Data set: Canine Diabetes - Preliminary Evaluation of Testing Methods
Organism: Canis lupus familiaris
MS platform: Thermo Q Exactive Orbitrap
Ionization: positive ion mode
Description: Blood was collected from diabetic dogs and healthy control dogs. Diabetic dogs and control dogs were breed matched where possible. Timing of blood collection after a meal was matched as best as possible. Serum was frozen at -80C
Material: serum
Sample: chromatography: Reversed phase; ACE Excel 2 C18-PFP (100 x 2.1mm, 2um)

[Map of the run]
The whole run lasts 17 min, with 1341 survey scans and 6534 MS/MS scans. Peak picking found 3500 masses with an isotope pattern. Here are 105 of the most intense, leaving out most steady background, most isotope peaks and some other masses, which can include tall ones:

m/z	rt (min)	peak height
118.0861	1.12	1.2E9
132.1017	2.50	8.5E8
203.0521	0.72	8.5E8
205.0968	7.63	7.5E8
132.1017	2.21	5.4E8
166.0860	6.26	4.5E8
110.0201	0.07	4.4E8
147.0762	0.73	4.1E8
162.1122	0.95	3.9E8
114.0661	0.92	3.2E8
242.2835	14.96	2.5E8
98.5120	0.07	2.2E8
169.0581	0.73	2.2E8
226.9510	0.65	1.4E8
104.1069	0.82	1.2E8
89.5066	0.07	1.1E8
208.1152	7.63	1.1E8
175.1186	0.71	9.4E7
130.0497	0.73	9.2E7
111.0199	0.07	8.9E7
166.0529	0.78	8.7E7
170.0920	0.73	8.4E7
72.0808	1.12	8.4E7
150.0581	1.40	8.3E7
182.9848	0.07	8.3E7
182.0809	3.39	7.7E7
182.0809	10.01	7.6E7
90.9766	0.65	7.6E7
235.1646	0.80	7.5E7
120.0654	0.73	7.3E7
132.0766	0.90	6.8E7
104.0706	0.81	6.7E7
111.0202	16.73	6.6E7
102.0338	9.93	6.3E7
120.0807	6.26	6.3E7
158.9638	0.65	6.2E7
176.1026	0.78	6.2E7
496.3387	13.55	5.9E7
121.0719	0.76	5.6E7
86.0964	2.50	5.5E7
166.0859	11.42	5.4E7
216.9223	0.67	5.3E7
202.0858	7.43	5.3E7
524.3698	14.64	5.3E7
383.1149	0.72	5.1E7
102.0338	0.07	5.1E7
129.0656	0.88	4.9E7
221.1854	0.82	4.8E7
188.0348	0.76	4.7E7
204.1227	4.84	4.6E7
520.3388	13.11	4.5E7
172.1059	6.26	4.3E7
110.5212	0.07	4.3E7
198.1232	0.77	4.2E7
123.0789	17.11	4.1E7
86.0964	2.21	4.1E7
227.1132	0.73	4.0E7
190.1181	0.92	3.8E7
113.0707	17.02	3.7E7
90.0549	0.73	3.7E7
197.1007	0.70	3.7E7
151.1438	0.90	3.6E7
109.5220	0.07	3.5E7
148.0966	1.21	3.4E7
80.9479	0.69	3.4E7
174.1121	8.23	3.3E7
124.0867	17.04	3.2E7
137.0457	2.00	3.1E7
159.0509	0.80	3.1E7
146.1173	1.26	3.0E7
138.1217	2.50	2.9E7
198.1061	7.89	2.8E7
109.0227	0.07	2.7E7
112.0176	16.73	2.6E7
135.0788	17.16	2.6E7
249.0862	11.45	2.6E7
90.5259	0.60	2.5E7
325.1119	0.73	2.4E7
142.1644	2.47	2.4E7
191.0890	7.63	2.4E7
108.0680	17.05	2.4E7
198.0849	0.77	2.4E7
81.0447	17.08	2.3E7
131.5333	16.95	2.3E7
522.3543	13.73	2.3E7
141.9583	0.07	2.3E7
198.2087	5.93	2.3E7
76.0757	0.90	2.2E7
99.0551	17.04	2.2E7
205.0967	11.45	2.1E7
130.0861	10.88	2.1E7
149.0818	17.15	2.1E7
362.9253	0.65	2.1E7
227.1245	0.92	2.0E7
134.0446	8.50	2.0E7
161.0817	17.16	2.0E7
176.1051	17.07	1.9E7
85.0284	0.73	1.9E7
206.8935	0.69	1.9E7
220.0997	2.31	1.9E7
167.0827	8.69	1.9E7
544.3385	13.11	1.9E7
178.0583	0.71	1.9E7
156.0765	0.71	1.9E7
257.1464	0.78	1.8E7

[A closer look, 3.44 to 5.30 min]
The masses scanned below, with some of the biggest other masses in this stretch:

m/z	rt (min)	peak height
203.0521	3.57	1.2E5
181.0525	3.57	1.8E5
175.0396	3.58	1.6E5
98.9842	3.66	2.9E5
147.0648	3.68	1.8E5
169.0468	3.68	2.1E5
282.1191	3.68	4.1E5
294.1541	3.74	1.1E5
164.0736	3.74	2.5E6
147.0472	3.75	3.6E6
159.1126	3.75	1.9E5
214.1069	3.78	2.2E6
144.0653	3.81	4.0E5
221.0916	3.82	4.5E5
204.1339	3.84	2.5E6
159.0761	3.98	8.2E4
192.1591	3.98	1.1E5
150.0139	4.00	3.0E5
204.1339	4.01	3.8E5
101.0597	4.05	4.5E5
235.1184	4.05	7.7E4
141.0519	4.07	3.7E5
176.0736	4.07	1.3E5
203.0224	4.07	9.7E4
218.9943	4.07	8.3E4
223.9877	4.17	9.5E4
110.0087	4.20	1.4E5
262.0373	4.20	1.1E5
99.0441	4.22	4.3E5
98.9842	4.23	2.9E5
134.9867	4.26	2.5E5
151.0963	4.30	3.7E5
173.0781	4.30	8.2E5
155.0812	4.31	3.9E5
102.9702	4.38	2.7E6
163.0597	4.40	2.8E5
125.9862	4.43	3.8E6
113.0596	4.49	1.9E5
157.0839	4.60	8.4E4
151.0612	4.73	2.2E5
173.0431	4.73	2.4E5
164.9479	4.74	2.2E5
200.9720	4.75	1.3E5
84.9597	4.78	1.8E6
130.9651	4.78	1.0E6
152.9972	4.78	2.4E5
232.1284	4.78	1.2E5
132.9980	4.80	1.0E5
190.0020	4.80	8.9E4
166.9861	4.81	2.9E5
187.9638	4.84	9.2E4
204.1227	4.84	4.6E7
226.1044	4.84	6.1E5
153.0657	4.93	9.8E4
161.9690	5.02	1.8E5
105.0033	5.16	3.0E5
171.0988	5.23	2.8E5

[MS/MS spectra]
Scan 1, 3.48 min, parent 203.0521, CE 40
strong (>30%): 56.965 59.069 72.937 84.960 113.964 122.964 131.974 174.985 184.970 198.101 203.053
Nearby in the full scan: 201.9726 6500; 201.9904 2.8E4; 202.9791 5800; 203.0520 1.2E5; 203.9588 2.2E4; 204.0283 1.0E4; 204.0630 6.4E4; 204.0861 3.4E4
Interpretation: Likely inorganic or metal-containing ion. This scan alone may not settle the call. (p = 0.78)

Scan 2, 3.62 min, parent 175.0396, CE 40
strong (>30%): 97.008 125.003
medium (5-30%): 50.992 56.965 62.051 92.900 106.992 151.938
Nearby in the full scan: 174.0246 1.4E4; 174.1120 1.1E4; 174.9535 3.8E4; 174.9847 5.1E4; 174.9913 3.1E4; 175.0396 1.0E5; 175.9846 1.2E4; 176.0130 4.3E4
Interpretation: Candidate ion formulas, none certain: C5H12NaO3S+, score 0.08. The spectrum may be mixed.

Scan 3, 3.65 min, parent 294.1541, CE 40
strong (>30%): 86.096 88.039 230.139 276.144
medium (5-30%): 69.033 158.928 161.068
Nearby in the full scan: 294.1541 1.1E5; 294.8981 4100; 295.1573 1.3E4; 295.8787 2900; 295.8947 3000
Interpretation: Composition C12H24NO7+; not identified further. (p = 0.99).
Peak formulas, by exact mass: 276.144 = C12H22NO6+ | 230.139 = C11H20NO4+ | 88.039 = C3H6NO2+ | 86.096 = C5H12N+ | 69.033 = C4H5O+

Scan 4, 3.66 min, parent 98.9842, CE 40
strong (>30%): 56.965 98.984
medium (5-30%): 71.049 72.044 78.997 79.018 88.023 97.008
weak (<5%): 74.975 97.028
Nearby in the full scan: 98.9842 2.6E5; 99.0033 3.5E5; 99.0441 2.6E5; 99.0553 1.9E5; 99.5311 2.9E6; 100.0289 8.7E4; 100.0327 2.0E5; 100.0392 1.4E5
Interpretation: No confident match or formula. The spectrum may be mixed.

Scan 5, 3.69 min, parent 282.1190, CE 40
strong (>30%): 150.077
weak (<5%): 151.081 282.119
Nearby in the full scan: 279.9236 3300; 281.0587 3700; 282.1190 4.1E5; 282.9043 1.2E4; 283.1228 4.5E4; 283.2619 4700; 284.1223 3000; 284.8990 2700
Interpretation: Composition C11H16N5O4+; not identified further. (p = 0.97). Likely class: Purine nucleosides.
Peak formulas, by exact mass: 282.119 = C11H16N5O4+ (precursor) | 150.077 = C6H8N5+

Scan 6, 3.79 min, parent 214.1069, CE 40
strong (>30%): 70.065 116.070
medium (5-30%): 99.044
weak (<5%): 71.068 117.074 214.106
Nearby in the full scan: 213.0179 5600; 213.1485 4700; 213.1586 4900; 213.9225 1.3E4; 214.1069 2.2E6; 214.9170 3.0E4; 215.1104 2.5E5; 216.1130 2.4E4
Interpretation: Composition C10H16NO4+; not identified further. (p = 0.99). Likely class: Carboxylic acids and derivatives.
Peak formulas, by exact mass: 214.106 = C10H16NO4+ (precursor) | 116.070 = C5H10NO2+ | 99.044 = C5H7O2+ | 70.065 = C4H8N+

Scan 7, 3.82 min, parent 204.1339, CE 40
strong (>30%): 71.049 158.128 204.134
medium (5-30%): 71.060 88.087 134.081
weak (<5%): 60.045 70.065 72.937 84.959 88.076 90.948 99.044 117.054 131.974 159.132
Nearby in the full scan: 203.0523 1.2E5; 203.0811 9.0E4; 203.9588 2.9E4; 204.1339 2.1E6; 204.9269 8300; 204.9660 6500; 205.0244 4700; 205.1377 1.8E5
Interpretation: C8H18N3O3+; most likely C8H17N3O3 as [M+H]+. No structure assigned. (p = 0.97). Likely class: Carboxylic acids and derivatives.
Peak formulas, by exact mass: 204.134 = C8H18N3O3+ (precursor) | 158.128 = C7H16N3O+ | 134.081 = C5H12NO3+ | 117.054 = C5H9O3+ | 99.044 = C5H7O2+ | 88.087 = C3H10N3+ | 71.060 = C3H7N2+ | 71.049 = C4H7O+ | 70.065 = C4H8N+

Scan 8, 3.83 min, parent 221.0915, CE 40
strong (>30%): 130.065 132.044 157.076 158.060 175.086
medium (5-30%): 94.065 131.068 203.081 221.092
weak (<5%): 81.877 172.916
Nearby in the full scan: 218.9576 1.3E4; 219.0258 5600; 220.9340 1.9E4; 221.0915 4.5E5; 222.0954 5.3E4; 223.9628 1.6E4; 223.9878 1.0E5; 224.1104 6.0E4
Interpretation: C11H13N2O3+; most likely C11H12N2O3 as [M+H]+. No structure assigned. (p = 0.98). Likely class: Indoles and derivatives.
Peak formulas, by exact mass: 221.092 = C11H13N2O3+ (precursor) | 203.081 = C11H11N2O2+ | 175.086 = C10H11N2O+ | 158.060 = C10H8NO+ | 157.076 = C10H9N2+ | 132.044 = C8H6NO+ | 130.065 = C9H8N+ | 94.065 = C6H8N+
Candidates for C11H12N2O3 [M+H]+, with the chance of each: Oxindolylalanine, NC(CC1C(=O)Nc2ccccc21)C(=O)O 0.39 | 2-amino-3-(3-hydroxyindol-3-yl)propanoic acid, NC(CC1(O)C=Nc2ccccc21)C(=O)O 0.05 | 2-(3-amino-2-oxo-3,4-dihydro-1H-quinolin-4-yl)acetic acid, NC1C(=O)Nc2ccccc2C1CC(=O)O 0.04 | NC1CC2(O)C(O)c3ccccc3N2C1=O (in silico) 0.03 | something else 0.49

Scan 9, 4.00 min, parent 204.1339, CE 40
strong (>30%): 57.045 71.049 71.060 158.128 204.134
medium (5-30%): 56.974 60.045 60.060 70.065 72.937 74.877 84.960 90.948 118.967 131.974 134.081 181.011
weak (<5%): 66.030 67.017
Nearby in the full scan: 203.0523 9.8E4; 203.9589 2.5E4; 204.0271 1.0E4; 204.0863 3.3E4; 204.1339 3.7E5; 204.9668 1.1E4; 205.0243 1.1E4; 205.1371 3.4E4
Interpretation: C8H18N3O3+; most likely C8H17N3O3 as [M+H]+. No structure assigned. (p = 0.92). Likely class: Carboxylic acids and derivatives.
Peak formulas, by exact mass: 204.134 = C8H18N3O3+ (precursor) | 158.128 = C7H16N3O+ | 134.081 = C5H12NO3+ | 71.060 = C3H7N2+ | 71.049 = C4H7O+ | 70.065 = C4H8N+ | 60.045 = C2H6NO+ | 57.045 = C2H5N2+

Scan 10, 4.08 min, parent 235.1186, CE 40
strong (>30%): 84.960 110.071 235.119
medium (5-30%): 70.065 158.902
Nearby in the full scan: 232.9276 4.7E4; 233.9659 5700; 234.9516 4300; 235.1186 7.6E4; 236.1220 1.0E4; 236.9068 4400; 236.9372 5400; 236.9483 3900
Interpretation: [M+H]+ of C11H14N4O2, probably Cyclo(his-pro), O=C1C(Cc2cnc[nH]2)N=C(O)C2CCCN12. (p = 0.84). Likely class: Carboxylic acids and derivatives.
Peak formulas, by exact mass: 235.119 = C11H15N4O2+ (precursor) | 110.071 = C5H8N3+ histidine immonium | 70.065 = C4H8N+ pyrrolinium (proline/pyrrolidine immonium)
Candidates for C11H14N4O2 [M+H]+, with the chance of each: Cyclo(his-pro), O=C1C(Cc2cnc[nH]2)N=C(O)C2CCCN12 0.84 | something else 0.16

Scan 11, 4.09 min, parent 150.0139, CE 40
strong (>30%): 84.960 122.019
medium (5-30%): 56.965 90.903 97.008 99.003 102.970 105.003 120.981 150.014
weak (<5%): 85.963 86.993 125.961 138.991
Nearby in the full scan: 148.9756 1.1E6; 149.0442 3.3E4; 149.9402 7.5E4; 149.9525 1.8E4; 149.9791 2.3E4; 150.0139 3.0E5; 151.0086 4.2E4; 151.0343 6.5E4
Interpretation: Likely inorganic or metal-containing ion. (p = 0.80)

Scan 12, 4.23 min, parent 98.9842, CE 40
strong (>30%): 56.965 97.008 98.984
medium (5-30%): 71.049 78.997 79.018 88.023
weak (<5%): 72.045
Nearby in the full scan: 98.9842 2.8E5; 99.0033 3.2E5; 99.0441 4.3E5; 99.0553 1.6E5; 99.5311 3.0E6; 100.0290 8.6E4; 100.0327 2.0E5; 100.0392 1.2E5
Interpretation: Unassigned. The spectrum may be mixed.

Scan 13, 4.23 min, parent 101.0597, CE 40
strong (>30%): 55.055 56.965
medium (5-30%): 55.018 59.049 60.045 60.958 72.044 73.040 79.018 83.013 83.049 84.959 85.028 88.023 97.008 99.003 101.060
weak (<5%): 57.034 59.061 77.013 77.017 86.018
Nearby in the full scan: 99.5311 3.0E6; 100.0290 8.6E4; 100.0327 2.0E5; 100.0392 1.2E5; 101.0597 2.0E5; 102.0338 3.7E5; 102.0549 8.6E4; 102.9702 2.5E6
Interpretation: C5H9O2+; most likely C5H8O2 as [M+H]+. No structure assigned. Some main peaks are unassigned, so the spectrum may be mixed. The spectrum may be mixed.

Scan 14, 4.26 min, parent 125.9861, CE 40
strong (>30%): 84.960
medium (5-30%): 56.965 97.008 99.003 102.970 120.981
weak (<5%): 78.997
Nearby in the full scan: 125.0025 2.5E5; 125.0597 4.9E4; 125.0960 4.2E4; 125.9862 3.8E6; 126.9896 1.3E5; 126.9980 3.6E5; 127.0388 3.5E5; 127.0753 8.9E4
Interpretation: Likely inorganic or metal-containing ion. (p = 0.80)

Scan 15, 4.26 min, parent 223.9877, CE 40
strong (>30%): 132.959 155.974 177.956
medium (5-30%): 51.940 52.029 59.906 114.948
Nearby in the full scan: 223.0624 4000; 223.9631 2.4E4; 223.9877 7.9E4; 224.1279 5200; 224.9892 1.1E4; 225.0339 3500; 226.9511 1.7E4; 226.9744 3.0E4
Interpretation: Likely inorganic or metal-containing ion. (p = 0.80)

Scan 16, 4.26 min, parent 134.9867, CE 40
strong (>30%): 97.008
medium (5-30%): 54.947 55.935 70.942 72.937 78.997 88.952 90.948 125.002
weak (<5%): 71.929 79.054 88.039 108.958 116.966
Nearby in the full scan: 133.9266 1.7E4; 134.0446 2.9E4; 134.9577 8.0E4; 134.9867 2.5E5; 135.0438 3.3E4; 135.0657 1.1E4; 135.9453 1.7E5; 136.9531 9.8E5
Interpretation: Likely inorganic or metal-containing ion. This scan alone may not settle the call. (p = 0.78)

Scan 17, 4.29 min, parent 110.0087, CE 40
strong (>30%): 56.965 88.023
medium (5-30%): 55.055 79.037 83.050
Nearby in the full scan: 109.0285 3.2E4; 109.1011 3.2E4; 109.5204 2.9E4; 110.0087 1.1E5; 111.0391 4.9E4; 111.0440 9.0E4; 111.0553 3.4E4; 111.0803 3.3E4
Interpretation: Not annotated.

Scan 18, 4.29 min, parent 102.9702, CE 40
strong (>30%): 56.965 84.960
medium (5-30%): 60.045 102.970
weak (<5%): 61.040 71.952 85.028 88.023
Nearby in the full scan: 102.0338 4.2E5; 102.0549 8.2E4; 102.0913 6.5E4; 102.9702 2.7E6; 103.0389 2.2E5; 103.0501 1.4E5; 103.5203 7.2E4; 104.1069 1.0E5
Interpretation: Losses from the precursor: H2O to 84.960, CH2O2 to 56.965.

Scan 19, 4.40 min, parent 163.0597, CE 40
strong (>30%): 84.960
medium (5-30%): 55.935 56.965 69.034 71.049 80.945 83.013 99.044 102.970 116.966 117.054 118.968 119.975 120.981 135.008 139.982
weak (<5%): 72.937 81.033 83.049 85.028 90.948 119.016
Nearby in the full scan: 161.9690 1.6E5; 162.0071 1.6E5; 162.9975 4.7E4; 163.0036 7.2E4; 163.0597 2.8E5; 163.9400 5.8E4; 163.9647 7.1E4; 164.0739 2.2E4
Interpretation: Best ion formula, uncertain: C6H11O5+. Some main peaks are unassigned, so the spectrum may be mixed.

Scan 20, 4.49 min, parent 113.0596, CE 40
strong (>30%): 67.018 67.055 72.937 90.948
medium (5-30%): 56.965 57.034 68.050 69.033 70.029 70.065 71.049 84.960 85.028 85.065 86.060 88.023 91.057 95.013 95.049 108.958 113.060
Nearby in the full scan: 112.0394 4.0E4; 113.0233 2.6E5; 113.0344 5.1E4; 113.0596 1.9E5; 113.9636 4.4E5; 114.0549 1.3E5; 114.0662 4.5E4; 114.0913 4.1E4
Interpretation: C6H9O2+; most likely C6H8O2 as [M+H]+. No structure assigned. The spectrum may be mixed.

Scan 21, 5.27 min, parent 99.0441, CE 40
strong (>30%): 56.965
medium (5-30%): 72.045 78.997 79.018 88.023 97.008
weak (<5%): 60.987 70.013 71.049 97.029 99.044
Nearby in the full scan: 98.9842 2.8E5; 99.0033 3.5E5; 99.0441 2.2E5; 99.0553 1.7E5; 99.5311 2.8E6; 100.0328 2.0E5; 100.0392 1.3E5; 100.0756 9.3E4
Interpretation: Best ion formula, uncertain: C5H7O2+. This ion alone may not settle the call. Some main peaks are unassigned, so the spectrum may be mixed. The spectrum may be mixed.

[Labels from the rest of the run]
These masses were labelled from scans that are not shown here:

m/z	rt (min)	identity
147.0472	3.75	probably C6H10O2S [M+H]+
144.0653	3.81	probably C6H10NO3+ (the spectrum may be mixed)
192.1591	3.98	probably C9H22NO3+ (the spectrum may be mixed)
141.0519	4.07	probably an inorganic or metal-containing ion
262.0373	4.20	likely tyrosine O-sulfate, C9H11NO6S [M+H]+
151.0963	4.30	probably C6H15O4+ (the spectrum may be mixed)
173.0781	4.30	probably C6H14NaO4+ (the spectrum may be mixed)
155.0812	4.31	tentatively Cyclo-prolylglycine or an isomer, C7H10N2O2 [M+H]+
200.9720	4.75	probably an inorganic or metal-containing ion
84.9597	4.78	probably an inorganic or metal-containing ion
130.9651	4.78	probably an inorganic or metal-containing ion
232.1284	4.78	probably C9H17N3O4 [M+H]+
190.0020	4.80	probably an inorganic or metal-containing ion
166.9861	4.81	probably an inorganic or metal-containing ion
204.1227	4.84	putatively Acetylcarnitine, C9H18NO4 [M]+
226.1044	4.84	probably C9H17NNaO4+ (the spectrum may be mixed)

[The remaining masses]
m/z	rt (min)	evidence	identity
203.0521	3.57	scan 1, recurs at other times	probably an inorganic or metal-containing ion (perhaps background, or a peak's tail)
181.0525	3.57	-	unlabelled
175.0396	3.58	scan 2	unlabelled
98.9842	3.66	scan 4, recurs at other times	unlabelled (perhaps background, or a peak's tail)
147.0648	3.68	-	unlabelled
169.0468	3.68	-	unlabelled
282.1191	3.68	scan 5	C11H16N5O4+
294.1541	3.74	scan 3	C12H24NO7+
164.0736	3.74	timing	probably [M+NH4]+ of the molecule that gives 147.0472 (C6H10O2S)
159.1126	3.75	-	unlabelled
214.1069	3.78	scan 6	C10H16NO4+
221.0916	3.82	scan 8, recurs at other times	probably C11H12N2O3 [M+H]+ (perhaps background, or a peak's tail)
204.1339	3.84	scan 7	probably C8H17N3O3 [M+H]+
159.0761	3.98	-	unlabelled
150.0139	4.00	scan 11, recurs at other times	probably an inorganic or metal-containing ion (perhaps background, or a peak's tail)
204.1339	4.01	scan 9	probably C8H17N3O3 [M+H]+
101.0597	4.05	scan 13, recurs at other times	probably C5H8O2 [M+H]+ (the spectrum may be mixed) (perhaps background, or a peak's tail)
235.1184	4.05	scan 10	likely Cyclo(his-pro), C11H14N4O2 [M+H]+
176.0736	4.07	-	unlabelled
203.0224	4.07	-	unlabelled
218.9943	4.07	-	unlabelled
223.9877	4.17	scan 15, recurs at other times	probably an inorganic or metal-containing ion (perhaps background, or a peak's tail)
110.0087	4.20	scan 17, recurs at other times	unlabelled (perhaps background, or a peak's tail)
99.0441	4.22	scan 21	tentatively C5H7O2+ (the spectrum may be mixed)
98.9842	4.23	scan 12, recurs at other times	unlabelled (perhaps background, or a peak's tail)
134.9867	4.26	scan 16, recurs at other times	probably an inorganic or metal-containing ion (perhaps background, or a peak's tail)
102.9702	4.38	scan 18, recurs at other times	unlabelled (perhaps background, or a peak's tail)
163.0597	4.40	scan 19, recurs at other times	tentatively C6H11O5+ (the spectrum may be mixed) (perhaps background, or a peak's tail)
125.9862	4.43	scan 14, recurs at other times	probably an inorganic or metal-containing ion (perhaps background, or a peak's tail)
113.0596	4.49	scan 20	probably C6H8O2 [M+H]+ (the spectrum may be mixed)
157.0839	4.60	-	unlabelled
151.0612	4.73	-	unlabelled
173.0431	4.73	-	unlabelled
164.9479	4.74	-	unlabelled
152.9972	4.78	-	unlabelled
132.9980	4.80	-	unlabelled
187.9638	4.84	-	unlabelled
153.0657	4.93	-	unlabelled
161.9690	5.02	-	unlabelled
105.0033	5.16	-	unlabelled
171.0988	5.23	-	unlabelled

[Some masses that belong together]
- At 3.75 min, 2 masses probably come from one molecule, C6H10O2S: 147.0472 [M+H]+ and 164.0736 [M+NH4]+.